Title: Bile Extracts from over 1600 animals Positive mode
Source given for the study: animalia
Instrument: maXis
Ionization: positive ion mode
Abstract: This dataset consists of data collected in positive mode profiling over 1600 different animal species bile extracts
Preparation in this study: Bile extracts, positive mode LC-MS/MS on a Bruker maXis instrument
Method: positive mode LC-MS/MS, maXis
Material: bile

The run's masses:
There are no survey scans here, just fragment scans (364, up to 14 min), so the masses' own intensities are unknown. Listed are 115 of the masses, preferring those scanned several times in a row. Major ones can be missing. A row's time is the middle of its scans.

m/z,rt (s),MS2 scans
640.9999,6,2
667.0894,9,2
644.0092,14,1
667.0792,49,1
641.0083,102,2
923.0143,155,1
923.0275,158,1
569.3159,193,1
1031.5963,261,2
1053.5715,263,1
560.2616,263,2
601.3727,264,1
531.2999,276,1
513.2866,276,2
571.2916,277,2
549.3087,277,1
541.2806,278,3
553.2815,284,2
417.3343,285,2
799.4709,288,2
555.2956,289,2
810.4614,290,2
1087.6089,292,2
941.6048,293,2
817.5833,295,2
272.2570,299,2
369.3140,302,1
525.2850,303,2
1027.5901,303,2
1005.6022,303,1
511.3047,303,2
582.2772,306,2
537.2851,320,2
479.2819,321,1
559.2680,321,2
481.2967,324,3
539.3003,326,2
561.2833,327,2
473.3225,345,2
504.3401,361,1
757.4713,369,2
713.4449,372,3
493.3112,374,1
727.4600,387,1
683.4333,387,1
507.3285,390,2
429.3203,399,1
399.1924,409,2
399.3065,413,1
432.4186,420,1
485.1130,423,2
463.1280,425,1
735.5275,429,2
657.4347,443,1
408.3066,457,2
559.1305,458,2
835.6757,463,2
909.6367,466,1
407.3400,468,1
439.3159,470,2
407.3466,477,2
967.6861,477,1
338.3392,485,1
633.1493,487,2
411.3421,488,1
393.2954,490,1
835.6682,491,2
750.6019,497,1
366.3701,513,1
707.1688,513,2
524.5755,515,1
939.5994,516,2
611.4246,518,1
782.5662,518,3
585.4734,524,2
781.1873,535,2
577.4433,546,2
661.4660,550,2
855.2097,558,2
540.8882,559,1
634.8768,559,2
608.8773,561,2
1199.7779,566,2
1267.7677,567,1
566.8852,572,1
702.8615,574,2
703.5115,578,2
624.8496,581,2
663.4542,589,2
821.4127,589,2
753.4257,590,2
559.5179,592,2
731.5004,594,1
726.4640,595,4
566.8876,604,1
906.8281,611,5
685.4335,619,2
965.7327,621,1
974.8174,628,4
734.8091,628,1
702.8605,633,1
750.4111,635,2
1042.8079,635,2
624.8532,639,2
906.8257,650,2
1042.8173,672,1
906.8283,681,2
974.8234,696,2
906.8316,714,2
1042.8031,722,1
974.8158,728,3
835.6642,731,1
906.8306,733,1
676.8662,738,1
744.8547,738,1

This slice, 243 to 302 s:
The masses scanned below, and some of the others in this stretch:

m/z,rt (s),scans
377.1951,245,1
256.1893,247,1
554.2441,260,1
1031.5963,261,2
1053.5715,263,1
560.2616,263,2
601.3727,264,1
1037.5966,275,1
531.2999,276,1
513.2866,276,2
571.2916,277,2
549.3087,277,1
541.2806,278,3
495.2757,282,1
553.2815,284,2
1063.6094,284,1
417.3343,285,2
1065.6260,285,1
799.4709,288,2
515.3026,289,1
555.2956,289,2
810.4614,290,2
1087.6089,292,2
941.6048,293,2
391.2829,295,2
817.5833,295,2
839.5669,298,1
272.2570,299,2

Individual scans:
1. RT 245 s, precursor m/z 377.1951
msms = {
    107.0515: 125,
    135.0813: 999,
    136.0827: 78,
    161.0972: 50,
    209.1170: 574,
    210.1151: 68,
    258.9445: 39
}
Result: Neutral formula C21H28O6 ([M+H]+); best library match Bisphenol A bis(2,3-dihydroxypropyl) ether, SMILES OCC(O)COc1ccc(C(C)(C)c2ccc(OCC(O)CO)cc2)cc1.
Assigned peaks: 135.0813 C9H11O+; 161.0972 C11H13O+; 209.1170 C12H17O3+ (*C(C)(C)c1ccc(OCC(O)CO)cc1)

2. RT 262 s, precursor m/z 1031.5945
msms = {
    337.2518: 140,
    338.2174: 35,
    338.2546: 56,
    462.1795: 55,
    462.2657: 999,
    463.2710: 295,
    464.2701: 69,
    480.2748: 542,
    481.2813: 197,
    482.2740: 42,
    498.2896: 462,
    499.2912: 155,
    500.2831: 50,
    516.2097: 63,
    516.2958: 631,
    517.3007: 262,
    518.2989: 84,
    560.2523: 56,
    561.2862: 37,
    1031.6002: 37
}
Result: Ion formula C52H91N2O14S2+; adduct and structure open. Confidence 1.00. Likely class: Steroids and steroid derivatives.

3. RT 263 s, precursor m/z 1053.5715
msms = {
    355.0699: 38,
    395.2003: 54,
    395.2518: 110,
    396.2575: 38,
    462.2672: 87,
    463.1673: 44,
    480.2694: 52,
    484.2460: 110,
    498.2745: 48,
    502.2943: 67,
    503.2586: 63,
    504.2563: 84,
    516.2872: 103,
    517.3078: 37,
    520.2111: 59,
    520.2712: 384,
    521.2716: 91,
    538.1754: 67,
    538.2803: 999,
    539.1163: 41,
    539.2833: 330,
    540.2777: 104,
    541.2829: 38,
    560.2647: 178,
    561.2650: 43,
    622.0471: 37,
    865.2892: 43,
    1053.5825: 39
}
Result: Ion formula C52H90N2NaO14S2+; adduct and structure open. Some main peaks are unassigned, so the spectrum may be mixed.

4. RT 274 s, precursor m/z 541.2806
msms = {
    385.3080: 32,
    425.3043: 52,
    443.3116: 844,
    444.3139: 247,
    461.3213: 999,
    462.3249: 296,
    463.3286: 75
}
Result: C26H46O8S, [M+Na]+, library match (level 2). SMILES CC(CCC(CCO)OS(=O)(=O)O)C1CCC2C3C(O)CC4CC(O)CCC4(C)C3CC(O)C12C.
Assigned peaks: 443.3116 C26H44NaO4+ (loss of H2O4S); 461.3213 C26H46NaO5+ (loss of SO3)

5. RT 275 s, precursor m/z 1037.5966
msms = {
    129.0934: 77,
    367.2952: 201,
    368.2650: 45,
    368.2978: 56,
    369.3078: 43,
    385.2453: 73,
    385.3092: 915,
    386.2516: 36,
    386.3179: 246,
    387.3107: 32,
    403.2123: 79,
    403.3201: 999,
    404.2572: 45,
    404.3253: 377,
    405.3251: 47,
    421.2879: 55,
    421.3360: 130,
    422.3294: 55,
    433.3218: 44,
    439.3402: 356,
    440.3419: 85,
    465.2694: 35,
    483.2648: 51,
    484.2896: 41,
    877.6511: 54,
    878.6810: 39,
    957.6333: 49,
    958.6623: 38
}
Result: Ion formula C52H93O16S2+; adduct and structure open. Confidence 0.99. Likely class: Steroids and steroid derivatives.
Assigned peaks: 385.2453 C17H37O9+; 421.3360 C23H49O4S+; 957.6333 C52H93O13S+ (loss of SO3)

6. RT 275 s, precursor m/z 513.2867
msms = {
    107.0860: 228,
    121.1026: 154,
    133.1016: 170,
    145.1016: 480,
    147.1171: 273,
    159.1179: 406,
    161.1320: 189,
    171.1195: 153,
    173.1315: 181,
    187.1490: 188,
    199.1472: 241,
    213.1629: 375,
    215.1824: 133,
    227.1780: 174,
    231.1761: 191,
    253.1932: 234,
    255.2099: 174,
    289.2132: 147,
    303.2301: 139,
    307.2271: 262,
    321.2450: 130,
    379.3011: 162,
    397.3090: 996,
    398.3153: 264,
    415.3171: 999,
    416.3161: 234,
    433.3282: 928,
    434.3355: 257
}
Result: [M+H-2H2O]+ of C27H48O9S; a weak lead is 5beta-scymnol sulfate, CC(CCC(O)C(CO)COS(=O)(=O)O)C1CCC2C3C(O)CC4CC(O)CCC4(C)C3CC(O)C12C or something close to it. Confidence 0.51. Likely class: Steroids and steroid derivatives.
Ranked candidates for C27H48O9S [M+H-2H2O]+: 5beta-scymnol sulfate, CC(CCC(O)C(CO)COS(=O)(=O)O)C1CCC2C3C(O)CC4CC(O)CCC4(C)C3CC(O)C12C 39%; something else 61%
Assigned peaks: 107.0860 C8H11+; 133.1016 C10H13+; 145.1016 C11H13+; 147.1171 C11H15+; 159.1179 C12H15+; 161.1320 C12H17+; 171.1195 C10H19S+; 173.1315 C13H17+; 187.1490 C14H19+; 199.1472 C15H19+; 213.1629 C16H21+; 215.1824 C13H27S+; 227.1780 C17H23+; 253.1932 C19H25+; 255.2099 C19H27+; 289.2132 C19H29O2+; 303.2301 C20H31O2+; 397.3090 C24H45O2S+; 415.3171 C27H43O3+ (loss of H2O4S); 433.3282 C27H45O4+ (loss of SO3)

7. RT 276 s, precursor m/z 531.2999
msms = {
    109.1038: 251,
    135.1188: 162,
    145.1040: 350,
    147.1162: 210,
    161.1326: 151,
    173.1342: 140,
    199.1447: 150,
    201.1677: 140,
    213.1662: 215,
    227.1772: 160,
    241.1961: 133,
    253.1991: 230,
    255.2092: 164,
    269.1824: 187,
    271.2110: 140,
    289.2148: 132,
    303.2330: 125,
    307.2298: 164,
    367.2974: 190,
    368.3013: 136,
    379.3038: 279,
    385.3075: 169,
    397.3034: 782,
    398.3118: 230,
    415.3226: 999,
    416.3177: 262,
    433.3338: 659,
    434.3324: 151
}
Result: Elutes with scan 6, and together they fit one molecule, C27H48O9S, as [M+H-2H2O]+ there and [M+H-H2O]+ here. That would make the ion C27H47O8S+.
Assigned peaks: 145.1040 C8H17S+; 147.1162 C11H15+; 161.1326 C12H17+; 173.1342 C10H21S+; 201.1677 C12H25S+; 213.1662 C13H25S+; 227.1772 C17H23+; 253.1991 C16H29S+; 255.2092 C19H27+; 271.2110 C16H31OS+; 289.2148 C19H29O2+; 307.2298 C16H35O3S+; 367.2974 C26H39O+; 385.3075 C26H41O2+; 415.3226 C24H47O3S+; 433.3338 C27H45O4+ (loss of H2O4S)

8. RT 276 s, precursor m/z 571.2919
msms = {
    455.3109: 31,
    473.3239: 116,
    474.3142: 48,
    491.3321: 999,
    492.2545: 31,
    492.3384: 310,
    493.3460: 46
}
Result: C27H48NaO9S+; most likely C27H48O9S as [M+Na]+. No structure assigned. Confidence 0.98. Likely class: Steroids and steroid derivatives.
Assigned peaks: 473.3239 C27H46NaO5+ (loss of H2O4S); 491.3321 C27H48NaO6+ (loss of SO3)

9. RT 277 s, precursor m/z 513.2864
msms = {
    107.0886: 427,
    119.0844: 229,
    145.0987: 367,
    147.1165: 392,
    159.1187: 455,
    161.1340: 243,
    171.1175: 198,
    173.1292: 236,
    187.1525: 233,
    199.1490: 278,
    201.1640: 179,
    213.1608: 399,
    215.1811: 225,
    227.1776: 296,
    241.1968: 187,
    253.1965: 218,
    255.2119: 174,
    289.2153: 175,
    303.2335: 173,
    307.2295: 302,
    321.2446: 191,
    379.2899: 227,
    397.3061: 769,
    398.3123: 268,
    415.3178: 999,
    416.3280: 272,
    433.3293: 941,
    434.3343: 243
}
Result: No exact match. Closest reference: CARP toxin, CC(CCCC(CO)COS(=O)(=O)O)C1CCC2C3C(O)CC4CC(O)CCC4(C)C3CC(O)C12C ([M+H-2H2O]+ 497.2931), shifted by +15.9949 (+O). Ion formula C27H45O7S+. Most simply an extra oxygen (hydroxylated or oxidized form), position undetermined. The formula is firmer than the structure.
Assigned peaks: 119.0844 C9H11+; 147.1165 C11H15+; 159.1187 C9H19S+; 171.1175 C13H15+; 187.1525 C11H23S+; 199.1490 C15H19+; 201.1640 C15H21+; 227.1776 C17H23+; 289.2153 C19H29O2+; 307.2295 C16H35O3S+; 415.3178 C27H43O3+ (loss of H2O4S); 433.3293 C27H45O4+ (loss of SO3)

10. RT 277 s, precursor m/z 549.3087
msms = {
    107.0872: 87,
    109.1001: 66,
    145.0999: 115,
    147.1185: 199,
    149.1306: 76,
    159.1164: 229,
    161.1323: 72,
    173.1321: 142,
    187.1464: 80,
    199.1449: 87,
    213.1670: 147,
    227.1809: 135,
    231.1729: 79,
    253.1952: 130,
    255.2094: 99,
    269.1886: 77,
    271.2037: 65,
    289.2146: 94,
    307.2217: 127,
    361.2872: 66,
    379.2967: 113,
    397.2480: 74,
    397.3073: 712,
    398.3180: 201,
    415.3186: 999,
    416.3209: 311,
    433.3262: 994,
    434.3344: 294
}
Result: Elutes with scan 6, and the two masses fit one molecule, C27H48O9S, as [M+H-2H2O]+ there and [M+H]+ here. That would make the ion C27H49O9S+.

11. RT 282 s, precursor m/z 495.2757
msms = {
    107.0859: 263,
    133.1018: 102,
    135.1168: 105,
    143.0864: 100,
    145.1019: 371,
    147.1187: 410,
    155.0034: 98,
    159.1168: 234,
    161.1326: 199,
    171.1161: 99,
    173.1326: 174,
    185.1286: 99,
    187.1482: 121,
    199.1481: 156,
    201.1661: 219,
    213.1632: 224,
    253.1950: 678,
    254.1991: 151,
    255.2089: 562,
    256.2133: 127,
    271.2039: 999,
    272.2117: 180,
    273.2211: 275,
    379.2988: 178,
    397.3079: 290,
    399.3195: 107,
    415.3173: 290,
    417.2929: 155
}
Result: Ion formula probably C27H43O6S+. This ion alone may not settle the call. Confidence 0.62.
Assigned peaks: 107.0859 C8H11+; 133.1018 C10H13+; 135.1168 C10H15+; 143.0864 C11H11+; 145.1019 C11H13+; 147.1187 C8H19S+; 159.1168 C12H15+; 161.1326 C12H17+; 171.1161 C13H15+; 173.1326 C13H17+; 187.1482 C14H19+; 199.1481 C15H19+; 201.1661 C12H25S+; 213.1632 C16H21+; 253.1950 C19H25+; 255.2089 C19H27+; 271.2039 C19H27O+; 273.2211 C19H29O+; 379.2988 C24H43OS+; 397.3079 C27H41O2+ (loss of H2O4S); 415.3173 C27H43O3+ (loss of SO3)

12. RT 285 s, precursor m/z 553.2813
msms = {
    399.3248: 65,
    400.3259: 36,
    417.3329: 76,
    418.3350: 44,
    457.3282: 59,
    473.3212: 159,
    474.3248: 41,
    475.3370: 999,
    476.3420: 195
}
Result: Ion formula probably C27H46NaO8S+. Some main peaks are unassigned, so the spectrum may be mixed.

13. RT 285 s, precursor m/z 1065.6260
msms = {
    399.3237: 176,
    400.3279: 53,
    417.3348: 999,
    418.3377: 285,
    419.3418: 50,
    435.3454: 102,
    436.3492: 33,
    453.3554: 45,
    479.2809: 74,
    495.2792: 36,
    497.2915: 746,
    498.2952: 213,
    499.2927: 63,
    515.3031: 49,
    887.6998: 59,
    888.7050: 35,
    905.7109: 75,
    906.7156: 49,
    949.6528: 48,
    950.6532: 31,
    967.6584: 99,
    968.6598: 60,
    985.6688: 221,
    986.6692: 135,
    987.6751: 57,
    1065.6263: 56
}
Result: Ion formula C54H97O16S2+; adduct and structure open. Confidence 1.00. Likely class: Steroids and steroid derivatives.
Assigned peaks: 399.3237 C27H43O2+; 417.3348 C27H45O3+; 967.6584 C54H95O12S+ (loss of H2O4S); 985.6688 C54H97O13S+ (loss of SO3); 1065.6263 precursor

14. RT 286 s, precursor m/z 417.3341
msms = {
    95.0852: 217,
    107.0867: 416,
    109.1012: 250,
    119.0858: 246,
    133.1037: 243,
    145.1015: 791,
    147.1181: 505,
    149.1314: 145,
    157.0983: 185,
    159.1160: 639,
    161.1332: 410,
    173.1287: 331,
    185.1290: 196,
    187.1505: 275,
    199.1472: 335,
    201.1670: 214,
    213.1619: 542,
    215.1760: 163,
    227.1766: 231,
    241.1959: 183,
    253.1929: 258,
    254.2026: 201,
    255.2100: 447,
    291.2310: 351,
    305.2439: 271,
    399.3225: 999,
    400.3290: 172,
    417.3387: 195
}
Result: Ion formula C27H45O3+; adduct and structure open. Confidence 1.00. Likely class: Steroids and steroid derivatives.
Assigned peaks: 95.0852 C7H11+; 107.0867 C8H11+; 109.1012 C8H13+; 119.0858 C9H11+; 145.1015 C11H13+; 147.1181 C11H15+; 149.1314 C11H17+; 159.1160 C12H15+; 161.1332 C12H17+; 199.1472 C15H19+; 213.1619 C16H21+; 241.1959 C18H25+; 255.2100 C19H27+; 291.2310 C19H31O2+; 399.3225 C27H43O2+ (loss of H2O); 417.3387 precursor

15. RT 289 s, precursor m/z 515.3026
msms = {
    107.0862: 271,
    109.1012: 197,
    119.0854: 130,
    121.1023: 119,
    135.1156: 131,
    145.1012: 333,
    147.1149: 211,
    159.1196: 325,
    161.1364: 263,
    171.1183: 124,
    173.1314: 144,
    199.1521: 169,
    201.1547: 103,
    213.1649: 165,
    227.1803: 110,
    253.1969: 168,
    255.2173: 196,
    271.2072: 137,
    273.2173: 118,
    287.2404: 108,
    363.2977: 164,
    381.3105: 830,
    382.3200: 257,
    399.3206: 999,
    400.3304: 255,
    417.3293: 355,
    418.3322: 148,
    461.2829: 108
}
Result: Ion formula C27H47O7S+; adduct and structure open. Some main peaks are unassigned, so the spectrum may be mixed.

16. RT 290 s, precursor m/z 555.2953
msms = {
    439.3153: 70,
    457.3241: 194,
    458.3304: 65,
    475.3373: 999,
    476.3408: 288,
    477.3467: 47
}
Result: Ion formula C27H48NaO8S+; adduct and structure open. Confidence 1.00. Likely class: Steroids and steroid derivatives.
Assigned peaks: 457.3241 C27H46NaO4+ (loss of H2O4S); 475.3373 C27H48NaO5+ (loss of SO3)

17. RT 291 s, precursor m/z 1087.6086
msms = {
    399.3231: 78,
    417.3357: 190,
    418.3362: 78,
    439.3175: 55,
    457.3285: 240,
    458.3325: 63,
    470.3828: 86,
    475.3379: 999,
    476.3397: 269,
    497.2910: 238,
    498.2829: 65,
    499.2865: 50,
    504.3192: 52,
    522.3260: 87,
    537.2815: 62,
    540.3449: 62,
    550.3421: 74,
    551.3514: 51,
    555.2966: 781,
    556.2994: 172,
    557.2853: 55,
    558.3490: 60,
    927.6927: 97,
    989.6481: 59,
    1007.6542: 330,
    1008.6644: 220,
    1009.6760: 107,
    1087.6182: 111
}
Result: Ion formula C54H96NaO16S2+; adduct and structure open. Confidence 0.97. Likely class: Steroids and steroid derivatives.
Assigned peaks: 989.6481 C54H94NaO14+ (loss of H2O2S2)

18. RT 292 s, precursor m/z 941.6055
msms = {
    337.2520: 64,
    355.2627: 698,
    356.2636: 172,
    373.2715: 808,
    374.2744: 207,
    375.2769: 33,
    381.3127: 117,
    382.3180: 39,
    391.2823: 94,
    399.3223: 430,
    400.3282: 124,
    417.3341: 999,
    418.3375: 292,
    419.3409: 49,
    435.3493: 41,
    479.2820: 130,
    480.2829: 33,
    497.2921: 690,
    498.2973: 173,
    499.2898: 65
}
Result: Ion formula probably C51H86N2NaO12+. This ion alone may not settle the call. Confidence 0.68.

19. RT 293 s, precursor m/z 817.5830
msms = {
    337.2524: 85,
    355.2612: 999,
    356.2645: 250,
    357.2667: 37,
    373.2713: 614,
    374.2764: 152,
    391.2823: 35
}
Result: Ion formula C48H81O10+; adduct and structure open. Confidence 1.00. Likely class: Steroids and steroid derivatives.
Assigned peaks: 337.2524 C24H33O+; 355.2612 C24H35O2+; 373.2713 C24H37O3+

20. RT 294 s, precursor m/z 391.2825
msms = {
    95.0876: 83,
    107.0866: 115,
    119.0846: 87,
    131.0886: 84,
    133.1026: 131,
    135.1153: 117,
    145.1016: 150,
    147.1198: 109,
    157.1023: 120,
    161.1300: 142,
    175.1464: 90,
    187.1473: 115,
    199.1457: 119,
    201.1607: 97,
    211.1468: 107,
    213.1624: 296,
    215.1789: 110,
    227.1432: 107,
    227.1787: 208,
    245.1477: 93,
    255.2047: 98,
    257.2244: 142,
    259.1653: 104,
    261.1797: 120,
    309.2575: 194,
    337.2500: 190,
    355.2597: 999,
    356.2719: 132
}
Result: C24H40O5, seen as [M+H-H2O]+. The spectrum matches cholic acid, CC(CCC(=O)O)C1CCC2C3C(O)CC4CC(O)CCC4(C)C3CC(O)C12C (MSI level 2). Ambiguous: 1,3,12-Trihydroxycholan-24-oic acid (CC(CCC(=O)O)C1CCC2C3CCC4CC(O)CC(O)C4(C)C3CC(O)C12C) fits too. Class: Steroids and steroid derivatives.
Assigned peaks: 107.0866 C8H11+; 119.0846 C9H11+; 135.1153 C10H15+; 145.1016 C11H13+; 157.1023 C12H13+; 175.1464 C13H19+; 187.1473 C14H19+; 211.1468 C16H19+; 213.1624 C16H21+; 215.1789 C16H23+; 227.1787 C17H23+; 309.2575 C23H33+; 337.2500 C24H33O+ (loss of 3 H2O); 355.2597 C24H35O2+ (loss of 2 H2O)

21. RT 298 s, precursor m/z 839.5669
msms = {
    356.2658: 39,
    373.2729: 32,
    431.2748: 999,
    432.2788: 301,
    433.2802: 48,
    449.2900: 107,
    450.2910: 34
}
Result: Elutes with scan 20, and together they fit one molecule, C24H40O5, as [M+H-H2O]+ there and [2M+Na]+ here. So this ion is probably C48H80NaO10+.

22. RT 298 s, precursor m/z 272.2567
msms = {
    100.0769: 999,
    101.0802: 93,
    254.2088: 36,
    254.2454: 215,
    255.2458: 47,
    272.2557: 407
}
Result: C16H34NO2+; most likely C16H33NO2 as [M+H]+. No structure assigned. Confidence 0.94.
Ranked candidates for C16H33NO2 [M+H]+: 4-dodecyl-4-oxidomorpholin-4-ium, CCCCCCCCCCCC[N+]1([O-])CCOCC1 23%; something else 77%
Assigned peaks: 100.0769 C5H10NO+; 254.2454 C16H32NO+ (loss of H2O); 272.2557 precursor

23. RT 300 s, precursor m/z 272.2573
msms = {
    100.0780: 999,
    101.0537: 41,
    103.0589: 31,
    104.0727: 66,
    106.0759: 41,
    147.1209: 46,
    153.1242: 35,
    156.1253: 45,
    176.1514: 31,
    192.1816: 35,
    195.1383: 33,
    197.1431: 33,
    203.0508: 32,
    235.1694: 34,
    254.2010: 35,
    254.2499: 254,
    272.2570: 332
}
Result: Ion formula C16H34NO2+; adduct and structure open. This scan alone may not settle the call. Some main peaks are unassigned, so the spectrum may be mixed.

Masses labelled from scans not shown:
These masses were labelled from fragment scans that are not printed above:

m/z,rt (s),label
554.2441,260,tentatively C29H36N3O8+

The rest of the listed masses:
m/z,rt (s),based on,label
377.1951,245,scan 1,"putatively Bisphenol A bis(2,3-dihydroxypropyl) ether, C21H28O6 [M+H]+, usually a lab contaminant"
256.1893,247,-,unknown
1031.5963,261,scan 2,C52H91N2O14S2+
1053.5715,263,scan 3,probably C52H90N2NaO14S2+ (the spectrum may be mixed)
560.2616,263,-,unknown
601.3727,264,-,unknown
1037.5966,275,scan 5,C52H93O16S2+
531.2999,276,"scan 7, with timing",probably [M+H-H2O]+ of the molecule that gives 513.2866 (tentatively 5beta-scymnol sulfate or an isomer)
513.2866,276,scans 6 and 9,"tentatively 5beta-scymnol sulfate or an isomer, C27H48O9S [M+H-2H2O]+"
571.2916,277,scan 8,probably C27H48O9S [M+Na]+
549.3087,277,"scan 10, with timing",probably [M+H]+ of the molecule that gives 513.2866 (tentatively 5beta-scymnol sulfate or an isomer)
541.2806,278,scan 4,"putatively CC(CCC(CCO)OS(=O)(=O)O)C1CCC2C3C(O)CC4CC(O)CCC4(C)C3CC(O)C12C, C26H46O8S [M+Na]+"
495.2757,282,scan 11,tentatively C27H43O6S+
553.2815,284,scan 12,tentatively C27H46NaO8S+ (the spectrum may be mixed)
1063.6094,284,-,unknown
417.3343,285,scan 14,C27H45O3+
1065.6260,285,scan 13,C54H97O16S2+
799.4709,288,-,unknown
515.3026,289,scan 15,probably C27H47O7S+ (the spectrum may be mixed)
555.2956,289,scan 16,C27H48NaO8S+
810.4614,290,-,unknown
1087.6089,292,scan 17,C54H96NaO16S2+
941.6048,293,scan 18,tentatively C51H86N2NaO12+
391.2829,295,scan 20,"putatively cholic acid or an isomer, C24H40O5 [M+H-H2O]+"
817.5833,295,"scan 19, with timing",probably [2M+H]+ of the molecule that gives 391.2829 (putatively cholic acid or an isomer)
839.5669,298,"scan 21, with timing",probably [2M+Na]+ of the molecule that gives 391.2829 (putatively cholic acid or an isomer)
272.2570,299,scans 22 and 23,probably C16H33NO2 [M+H]+

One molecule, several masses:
- At 276 s, 3 masses probably come from one molecule, tentatively 5beta-scymnol sulfate or an isomer (C27H48O9S): 513.2866 [M+H-2H2O]+, 549.3087 [M+H]+ and 531.2999 [M+H-H2O]+.
- At 295 s, 3 masses probably come from one molecule, putatively cholic acid or an isomer (C24H40O5): 391.2829 [M+H-H2O]+, 817.5833 [2M+H]+ and 839.5669 [2M+Na]+.